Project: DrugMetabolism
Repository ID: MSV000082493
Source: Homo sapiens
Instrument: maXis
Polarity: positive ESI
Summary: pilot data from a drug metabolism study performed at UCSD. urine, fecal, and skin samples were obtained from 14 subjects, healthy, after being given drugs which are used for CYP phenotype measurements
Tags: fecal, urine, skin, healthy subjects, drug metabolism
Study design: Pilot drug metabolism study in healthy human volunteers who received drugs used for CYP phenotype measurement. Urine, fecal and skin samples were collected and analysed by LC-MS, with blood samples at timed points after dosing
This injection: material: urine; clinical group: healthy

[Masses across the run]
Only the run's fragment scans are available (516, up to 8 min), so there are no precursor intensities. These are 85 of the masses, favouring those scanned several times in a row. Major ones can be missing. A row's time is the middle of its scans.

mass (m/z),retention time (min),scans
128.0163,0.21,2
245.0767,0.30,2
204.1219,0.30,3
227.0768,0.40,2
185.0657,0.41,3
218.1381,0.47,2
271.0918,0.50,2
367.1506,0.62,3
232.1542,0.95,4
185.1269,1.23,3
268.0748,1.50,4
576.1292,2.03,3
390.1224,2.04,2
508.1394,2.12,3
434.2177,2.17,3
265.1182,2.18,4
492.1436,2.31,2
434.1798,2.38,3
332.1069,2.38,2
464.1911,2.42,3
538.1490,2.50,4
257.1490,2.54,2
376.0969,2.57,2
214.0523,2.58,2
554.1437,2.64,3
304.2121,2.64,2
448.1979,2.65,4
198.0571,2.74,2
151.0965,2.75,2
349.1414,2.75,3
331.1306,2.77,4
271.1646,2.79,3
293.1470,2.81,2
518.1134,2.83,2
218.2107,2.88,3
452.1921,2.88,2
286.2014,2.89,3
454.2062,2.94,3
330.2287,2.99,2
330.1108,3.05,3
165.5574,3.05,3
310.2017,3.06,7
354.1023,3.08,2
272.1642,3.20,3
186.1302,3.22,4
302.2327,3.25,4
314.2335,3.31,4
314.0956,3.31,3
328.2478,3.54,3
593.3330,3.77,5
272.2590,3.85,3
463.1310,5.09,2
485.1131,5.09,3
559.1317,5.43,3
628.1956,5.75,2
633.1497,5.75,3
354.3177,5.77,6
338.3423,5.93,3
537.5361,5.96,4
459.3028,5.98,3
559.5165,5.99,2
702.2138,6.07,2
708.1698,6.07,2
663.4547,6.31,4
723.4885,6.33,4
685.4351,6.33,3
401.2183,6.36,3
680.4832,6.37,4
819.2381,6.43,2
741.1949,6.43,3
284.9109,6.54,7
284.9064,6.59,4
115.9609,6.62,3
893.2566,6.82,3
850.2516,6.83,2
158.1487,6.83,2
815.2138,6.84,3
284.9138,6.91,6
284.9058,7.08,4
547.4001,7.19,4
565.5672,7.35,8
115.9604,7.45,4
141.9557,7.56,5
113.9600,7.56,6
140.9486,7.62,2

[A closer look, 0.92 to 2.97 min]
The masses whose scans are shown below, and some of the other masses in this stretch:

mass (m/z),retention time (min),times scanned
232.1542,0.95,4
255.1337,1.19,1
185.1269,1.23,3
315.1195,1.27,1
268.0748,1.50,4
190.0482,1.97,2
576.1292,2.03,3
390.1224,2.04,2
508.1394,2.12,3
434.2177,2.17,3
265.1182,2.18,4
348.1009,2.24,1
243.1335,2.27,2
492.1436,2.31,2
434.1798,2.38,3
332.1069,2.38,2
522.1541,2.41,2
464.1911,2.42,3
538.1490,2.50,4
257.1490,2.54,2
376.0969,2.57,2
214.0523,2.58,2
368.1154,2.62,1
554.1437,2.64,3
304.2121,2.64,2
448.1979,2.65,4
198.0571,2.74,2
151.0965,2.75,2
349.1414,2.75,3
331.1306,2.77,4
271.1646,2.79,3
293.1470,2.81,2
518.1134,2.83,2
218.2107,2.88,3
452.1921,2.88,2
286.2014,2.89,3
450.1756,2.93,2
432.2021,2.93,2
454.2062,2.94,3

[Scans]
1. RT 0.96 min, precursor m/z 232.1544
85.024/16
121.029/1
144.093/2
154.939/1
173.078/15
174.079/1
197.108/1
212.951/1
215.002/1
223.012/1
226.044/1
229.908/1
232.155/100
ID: Composition C11H22NO4+; not identified further. Confidence 1.00.
Peak formulas, by exact mass:
  232.155 C11H22NO4+ precursor
  173.078 C8H13O4+ (C3H9N lost)
  121.029 C7H5O2+

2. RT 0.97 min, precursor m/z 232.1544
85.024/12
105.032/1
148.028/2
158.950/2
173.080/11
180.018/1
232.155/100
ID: Composition C11H22NO4+; not identified further. This scan alone may not settle the call.

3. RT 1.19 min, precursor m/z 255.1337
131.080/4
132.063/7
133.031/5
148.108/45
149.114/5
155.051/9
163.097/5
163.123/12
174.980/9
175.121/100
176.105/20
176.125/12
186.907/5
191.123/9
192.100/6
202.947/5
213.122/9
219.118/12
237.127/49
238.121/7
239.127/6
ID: Composition C12H19N2O4+; not identified further. This ion alone may not settle the call. Confidence 0.95.
Peak formulas, by exact mass:
  213.122 C10H17N2O3+ (C2H2O lost)
  192.100 C11H14NO2+ (CH5NO2 lost)
  176.105 C11H14NO+ (CH5NO3 lost)
  175.121 C11H15N2+ (CH4O4 lost)
  163.123 C10H15N2+ (C2H4O4 lost)
  163.097 C7H15O4+ (C5H4N2 lost)
  131.080 C5H11N2O2+ (C7H8O2 lost)

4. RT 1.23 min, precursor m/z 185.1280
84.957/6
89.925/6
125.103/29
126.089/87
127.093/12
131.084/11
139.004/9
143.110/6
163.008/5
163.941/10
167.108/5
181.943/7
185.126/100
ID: Composition C9H17N2O2+; not identified further. This scan alone may not settle the call. Much of the strong signal is not assigned to this ion.

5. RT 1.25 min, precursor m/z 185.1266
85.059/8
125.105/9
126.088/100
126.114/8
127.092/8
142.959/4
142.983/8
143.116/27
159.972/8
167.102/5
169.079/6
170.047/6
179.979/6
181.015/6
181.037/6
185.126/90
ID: Composition C9H17N2O2+; not identified further. This scan alone may not settle the call.

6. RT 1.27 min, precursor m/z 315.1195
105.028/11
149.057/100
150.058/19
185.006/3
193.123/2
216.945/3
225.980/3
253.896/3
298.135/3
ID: Best ion formula, uncertain: C16H20NaO5+. This scan alone may not settle the call. Confidence 0.69.
Chance of each structure for C16H20O5 [M+Na]+:
  2-[2-(2-prop-2-ynoxyethoxy)ethoxy]ethyl benzoate, C#CCOCCOCCOCCOC(=O)c1ccccc1, p=24%
  not listed, p=76%
Peak formulas, by exact mass:
  149.057 C7H10NaO2+ (C9H10O3 lost)

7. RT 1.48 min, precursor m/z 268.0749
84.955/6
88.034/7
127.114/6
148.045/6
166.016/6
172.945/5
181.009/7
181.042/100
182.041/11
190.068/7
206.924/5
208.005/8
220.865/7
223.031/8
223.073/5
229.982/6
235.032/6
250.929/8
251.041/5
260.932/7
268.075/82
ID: Best ion formula, uncertain: C11H14N3O3S+. This scan alone may not settle the call. Confidence 0.73.
Chance of each structure for C11H13N3O3S [M+H]+:
  COc1ccc2nc(SCC(N)C(=O)O)[nH]c2c1, p=29%
  not listed, p=71%
Peak formulas, by exact mass:
  268.075 C11H14N3O3S+ precursor
  208.005 C9H6NO3S+ (C2H8N2 lost)
  181.042 C8H9N2OS+ (C3H5NO2 lost)

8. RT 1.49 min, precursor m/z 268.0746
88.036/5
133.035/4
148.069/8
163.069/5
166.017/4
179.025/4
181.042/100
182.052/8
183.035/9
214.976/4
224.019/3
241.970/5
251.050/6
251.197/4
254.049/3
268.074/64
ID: Tentatively COc1ccc2nc(SCC(N)C(=O)O)[nH]c2c1 (C11H13N3O3S, [M+H]+). Confidence 0.67.
Chance of each structure for C11H13N3O3S [M+H]+:
  COc1ccc2nc(SCC(N)C(=O)O)[nH]c2c1, p=67%
  not listed, p=33%
Peak formulas, by exact mass:
  268.074 C11H14N3O3S+ precursor
  251.050 C11H11N2O3S+ (NH3 lost)
  181.042 C8H9N2OS+ (C3H5NO2 lost)
  179.025 C8H7N2OS+ (C3H7NO2 lost)
  148.069 C4H10N3O3+ (C7H4S lost)

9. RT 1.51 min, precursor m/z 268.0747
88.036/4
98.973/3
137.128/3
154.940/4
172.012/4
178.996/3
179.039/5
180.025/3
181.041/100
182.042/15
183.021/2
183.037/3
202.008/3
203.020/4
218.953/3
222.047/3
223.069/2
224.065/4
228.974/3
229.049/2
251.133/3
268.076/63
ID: Best ion formula, uncertain: C11H14N3O3S+. This scan alone may not settle the call. Confidence 0.73.
Chance of each structure for C11H13N3O3S [M+H]+:
  COc1ccc2nc(SCC(N)C(=O)O)[nH]c2c1, p=29%
  not listed, p=71%
Peak formulas, by exact mass:
  268.076 C11H14N3O3S+ precursor
  181.041 C8H9N2OS+ (C3H5NO2 lost)

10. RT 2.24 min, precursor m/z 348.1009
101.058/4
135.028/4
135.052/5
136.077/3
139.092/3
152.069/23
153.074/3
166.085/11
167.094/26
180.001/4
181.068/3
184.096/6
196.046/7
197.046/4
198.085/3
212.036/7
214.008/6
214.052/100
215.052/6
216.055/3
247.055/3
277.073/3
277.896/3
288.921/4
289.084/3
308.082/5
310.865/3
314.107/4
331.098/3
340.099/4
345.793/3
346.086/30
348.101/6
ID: Ion C16H18N3O4S+, likely [M+H]+ of C16H17N3O4S; structure open. Confidence 0.97.
Chance of each structure for C16H17N3O4S [M+H]+:
  COc1c(CO)cnc(CS(=O)c2nc3ccc(O)cc3[nH]2)c1C (in silico), p=12%
  not listed, p=88%
Peak formulas, by exact mass:
  348.101 C16H18N3O4S+ precursor
  214.052 C9H12NO3S+ (C7H6N2O lost)
  212.036 C9H10NO3S+ (C7H8N2O lost)
  184.096 C9H14NO3+ (C7H4N2OS lost)
  166.085 C9H12NO2+ (C7H6N2O2S lost)
  152.069 C8H10NO2+ (C8H8N2O2S lost)

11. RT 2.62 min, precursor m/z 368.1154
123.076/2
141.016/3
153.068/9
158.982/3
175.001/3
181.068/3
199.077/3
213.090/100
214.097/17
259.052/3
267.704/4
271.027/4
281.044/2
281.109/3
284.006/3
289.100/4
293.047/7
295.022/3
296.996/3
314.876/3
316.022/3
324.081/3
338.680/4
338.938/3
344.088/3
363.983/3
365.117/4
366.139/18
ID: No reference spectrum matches. Ranked ion formulas (unconfirmed): C17H22NO6S+, score 0.28.

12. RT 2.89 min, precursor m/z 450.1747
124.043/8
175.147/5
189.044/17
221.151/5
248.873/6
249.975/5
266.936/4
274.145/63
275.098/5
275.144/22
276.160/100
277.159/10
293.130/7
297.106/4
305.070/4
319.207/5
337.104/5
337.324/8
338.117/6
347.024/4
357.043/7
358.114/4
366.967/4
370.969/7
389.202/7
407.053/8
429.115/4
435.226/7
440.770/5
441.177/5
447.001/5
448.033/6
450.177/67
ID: Ion C22H28NO9+, likely [M+H]+ of C22H27NO9; structure open. This scan alone may not settle the call. Confidence 0.73.
Chance of each structure for C22H27NO9 [M+H]+:
  O=C(O)C1OC(Oc2cc(C=CC=CC(=O)N3CCCCC3)ccc2O)C(O)C(O)C1O, p=20%
  O=C(O)C1OC(Oc2ccc(C=CC=CC(=O)N3CCCCC3)cc2O)C(O)C(O)C1O (in silico), p=7%
  not listed, p=73%
Peak formulas, by exact mass:
  450.177 C22H28NO9+ precursor
  337.104 C20H17O5+
  277.159 C20H21O+ (C2H7NO8 lost)
  276.160 C16H22NO3+ (C6H6O6 lost)
  275.144 C20H19O+
  274.145 C16H20NO3+ (C6H8O6 lost)
  221.151 C14H21O2+
  175.147 C13H19+

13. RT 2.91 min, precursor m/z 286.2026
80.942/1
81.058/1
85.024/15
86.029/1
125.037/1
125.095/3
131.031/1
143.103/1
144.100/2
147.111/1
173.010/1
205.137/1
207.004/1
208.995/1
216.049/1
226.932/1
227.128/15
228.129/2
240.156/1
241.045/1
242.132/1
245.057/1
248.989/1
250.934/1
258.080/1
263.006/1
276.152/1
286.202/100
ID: Composition C15H28NO4+; not identified further. Confidence 1.00.
Peak formulas, by exact mass:
  286.202 C15H28NO4+ precursor
  240.156 C13H22NO3+ (C2H6O lost)
  227.128 C12H19O4+ (C3H9N lost)
  144.100 C7H14NO2+ (C8H14O2 lost)
  125.095 C8H13O+ (C7H15NO3 lost)

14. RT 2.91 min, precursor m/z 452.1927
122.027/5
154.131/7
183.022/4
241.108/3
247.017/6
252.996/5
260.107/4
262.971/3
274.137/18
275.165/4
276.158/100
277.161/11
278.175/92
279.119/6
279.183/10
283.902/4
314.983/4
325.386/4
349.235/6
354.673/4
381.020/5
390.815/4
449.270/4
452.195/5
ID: Best ion formula, uncertain: C22H30NO9+. This scan alone may not settle the call. Confidence 0.75.
Peak formulas, by exact mass:
  279.119 C15H19O5+ (C7H11NO4 lost)
  278.175 C16H24NO3+ (C6H6O6 lost)
  276.158 C16H22NO3+ (C6H8O6 lost)
  275.165 C17H23O3+ (C5H7NO6 lost)

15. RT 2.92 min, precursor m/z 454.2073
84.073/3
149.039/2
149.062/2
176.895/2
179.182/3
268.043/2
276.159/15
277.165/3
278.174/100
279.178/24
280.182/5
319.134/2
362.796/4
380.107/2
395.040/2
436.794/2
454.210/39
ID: Ion C22H32NO9+, likely [M+H]+ of C22H31NO9; structure open. This scan alone may not settle the call. Confidence 0.86.
Chance of each structure for C22H31NO9 [M+H]+:
  O=C(O)C1OC(Oc2cc(CCCCC(=O)N3CCCCC3)ccc2O)C(O)C(O)C1O (in silico), p=7%
  O=C(O)C1OC(Oc2ccc(CCCCC(=O)N3CCCCC3)cc2O)C(O)C(O)C1O (in silico), p=7%
  not listed, p=86%
Peak formulas, by exact mass:
  454.210 C22H32NO9+ precursor
  278.174 C16H24NO3+ (C6H8O6 lost)
  276.159 C16H22NO3+ (C6H10O6 lost)

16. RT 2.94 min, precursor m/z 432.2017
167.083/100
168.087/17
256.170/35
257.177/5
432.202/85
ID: Putatively Diphenhydramine N-glucuronide (C23H30NO7, [M]+): C[N+](C)(CCOC(c1ccccc1)c1ccccc1)C1OC(C(=O)O)C(O)C(O)C1O.
Peak formulas, by exact mass:
  432.202 C23H30NO7+ precursor
  256.170 C17H22NO+ (C6H8O6 lost)
  167.083 C13H11+ (*C(c1ccccc1)c1ccccc1)

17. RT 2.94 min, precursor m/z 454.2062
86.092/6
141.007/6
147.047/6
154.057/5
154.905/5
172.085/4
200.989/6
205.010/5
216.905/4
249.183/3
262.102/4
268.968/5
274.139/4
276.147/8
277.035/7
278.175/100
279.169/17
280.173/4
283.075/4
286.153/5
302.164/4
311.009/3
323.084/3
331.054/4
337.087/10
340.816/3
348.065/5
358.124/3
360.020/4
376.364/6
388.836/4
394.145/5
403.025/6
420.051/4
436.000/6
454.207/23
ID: Ion C22H32NO9+, likely [M+H]+ of C22H31NO9; structure open. This scan alone may not settle the call. Confidence 0.89.
Chance of each structure for C22H31NO9 [M+H]+:
  O=C(O)C1OC(Oc2cc(CCCCC(=O)N3CCCCC3)ccc2O)C(O)C(O)C1O (in silico), p=7%
  O=C(O)C1OC(Oc2ccc(CCCCC(=O)N3CCCCC3)cc2O)C(O)C(O)C1O (in silico), p=7%
  not listed, p=86%
Peak formulas, by exact mass:
  454.207 C22H32NO9+ precursor
  394.145 C19H24NO8+ (C3H8O lost)
  337.087 C16H17O8+ (C6H15NO lost)
  278.175 C16H24NO3+ (C6H8O6 lost)

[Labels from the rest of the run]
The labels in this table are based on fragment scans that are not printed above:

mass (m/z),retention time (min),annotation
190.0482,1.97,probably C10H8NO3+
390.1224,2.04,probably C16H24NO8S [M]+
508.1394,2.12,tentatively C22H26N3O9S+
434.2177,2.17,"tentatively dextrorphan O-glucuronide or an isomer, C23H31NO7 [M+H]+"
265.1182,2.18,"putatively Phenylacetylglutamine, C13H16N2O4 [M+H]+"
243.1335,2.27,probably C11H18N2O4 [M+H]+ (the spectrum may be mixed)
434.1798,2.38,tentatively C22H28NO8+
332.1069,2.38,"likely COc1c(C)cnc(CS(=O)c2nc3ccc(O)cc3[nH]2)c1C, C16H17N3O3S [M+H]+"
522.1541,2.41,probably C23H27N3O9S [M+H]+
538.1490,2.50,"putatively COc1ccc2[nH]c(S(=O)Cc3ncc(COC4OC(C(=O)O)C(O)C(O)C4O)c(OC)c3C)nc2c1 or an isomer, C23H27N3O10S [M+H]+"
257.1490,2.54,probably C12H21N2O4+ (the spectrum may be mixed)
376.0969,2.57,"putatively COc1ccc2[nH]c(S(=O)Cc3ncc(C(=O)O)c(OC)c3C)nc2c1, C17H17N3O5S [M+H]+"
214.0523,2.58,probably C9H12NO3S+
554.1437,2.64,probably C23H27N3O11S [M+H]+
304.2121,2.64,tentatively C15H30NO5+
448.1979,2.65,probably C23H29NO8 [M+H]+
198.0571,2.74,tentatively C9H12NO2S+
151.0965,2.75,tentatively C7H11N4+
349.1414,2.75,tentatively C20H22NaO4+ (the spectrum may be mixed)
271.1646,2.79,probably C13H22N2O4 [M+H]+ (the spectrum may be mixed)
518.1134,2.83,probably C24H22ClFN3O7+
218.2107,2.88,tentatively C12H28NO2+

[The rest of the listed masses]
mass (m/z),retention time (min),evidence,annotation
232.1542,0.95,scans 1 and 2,C11H22NO4+
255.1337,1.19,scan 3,probably C12H19N2O4+
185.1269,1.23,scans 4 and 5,probably C9H17N2O2+ (the spectrum may be mixed)
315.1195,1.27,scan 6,tentatively C16H20NaO5+
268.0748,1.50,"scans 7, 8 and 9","tentatively COc1ccc2nc(SCC(N)C(=O)O)[nH]c2c1, C11H13N3O3S [M+H]+"
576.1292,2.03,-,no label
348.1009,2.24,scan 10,probably C16H17N3O4S [M+H]+
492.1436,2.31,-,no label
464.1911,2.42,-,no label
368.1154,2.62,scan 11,no label
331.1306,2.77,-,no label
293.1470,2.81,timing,probably [M+Na]+ of the molecule that gives 271.1646 (C13H22N2O4)
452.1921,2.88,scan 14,tentatively C22H30NO9+
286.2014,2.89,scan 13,C15H28NO4+
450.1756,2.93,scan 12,probably C22H27NO9 [M+H]+
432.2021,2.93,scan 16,"putatively Diphenhydramine N-glucuronide, C23H30NO7 [M]+"
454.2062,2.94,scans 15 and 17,probably C22H31NO9 [M+H]+

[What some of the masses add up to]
- At 2.79 min, 2 masses probably come from one molecule, C13H22N2O4: 271.1646 [M+H]+ and 293.1470 [M+Na]+.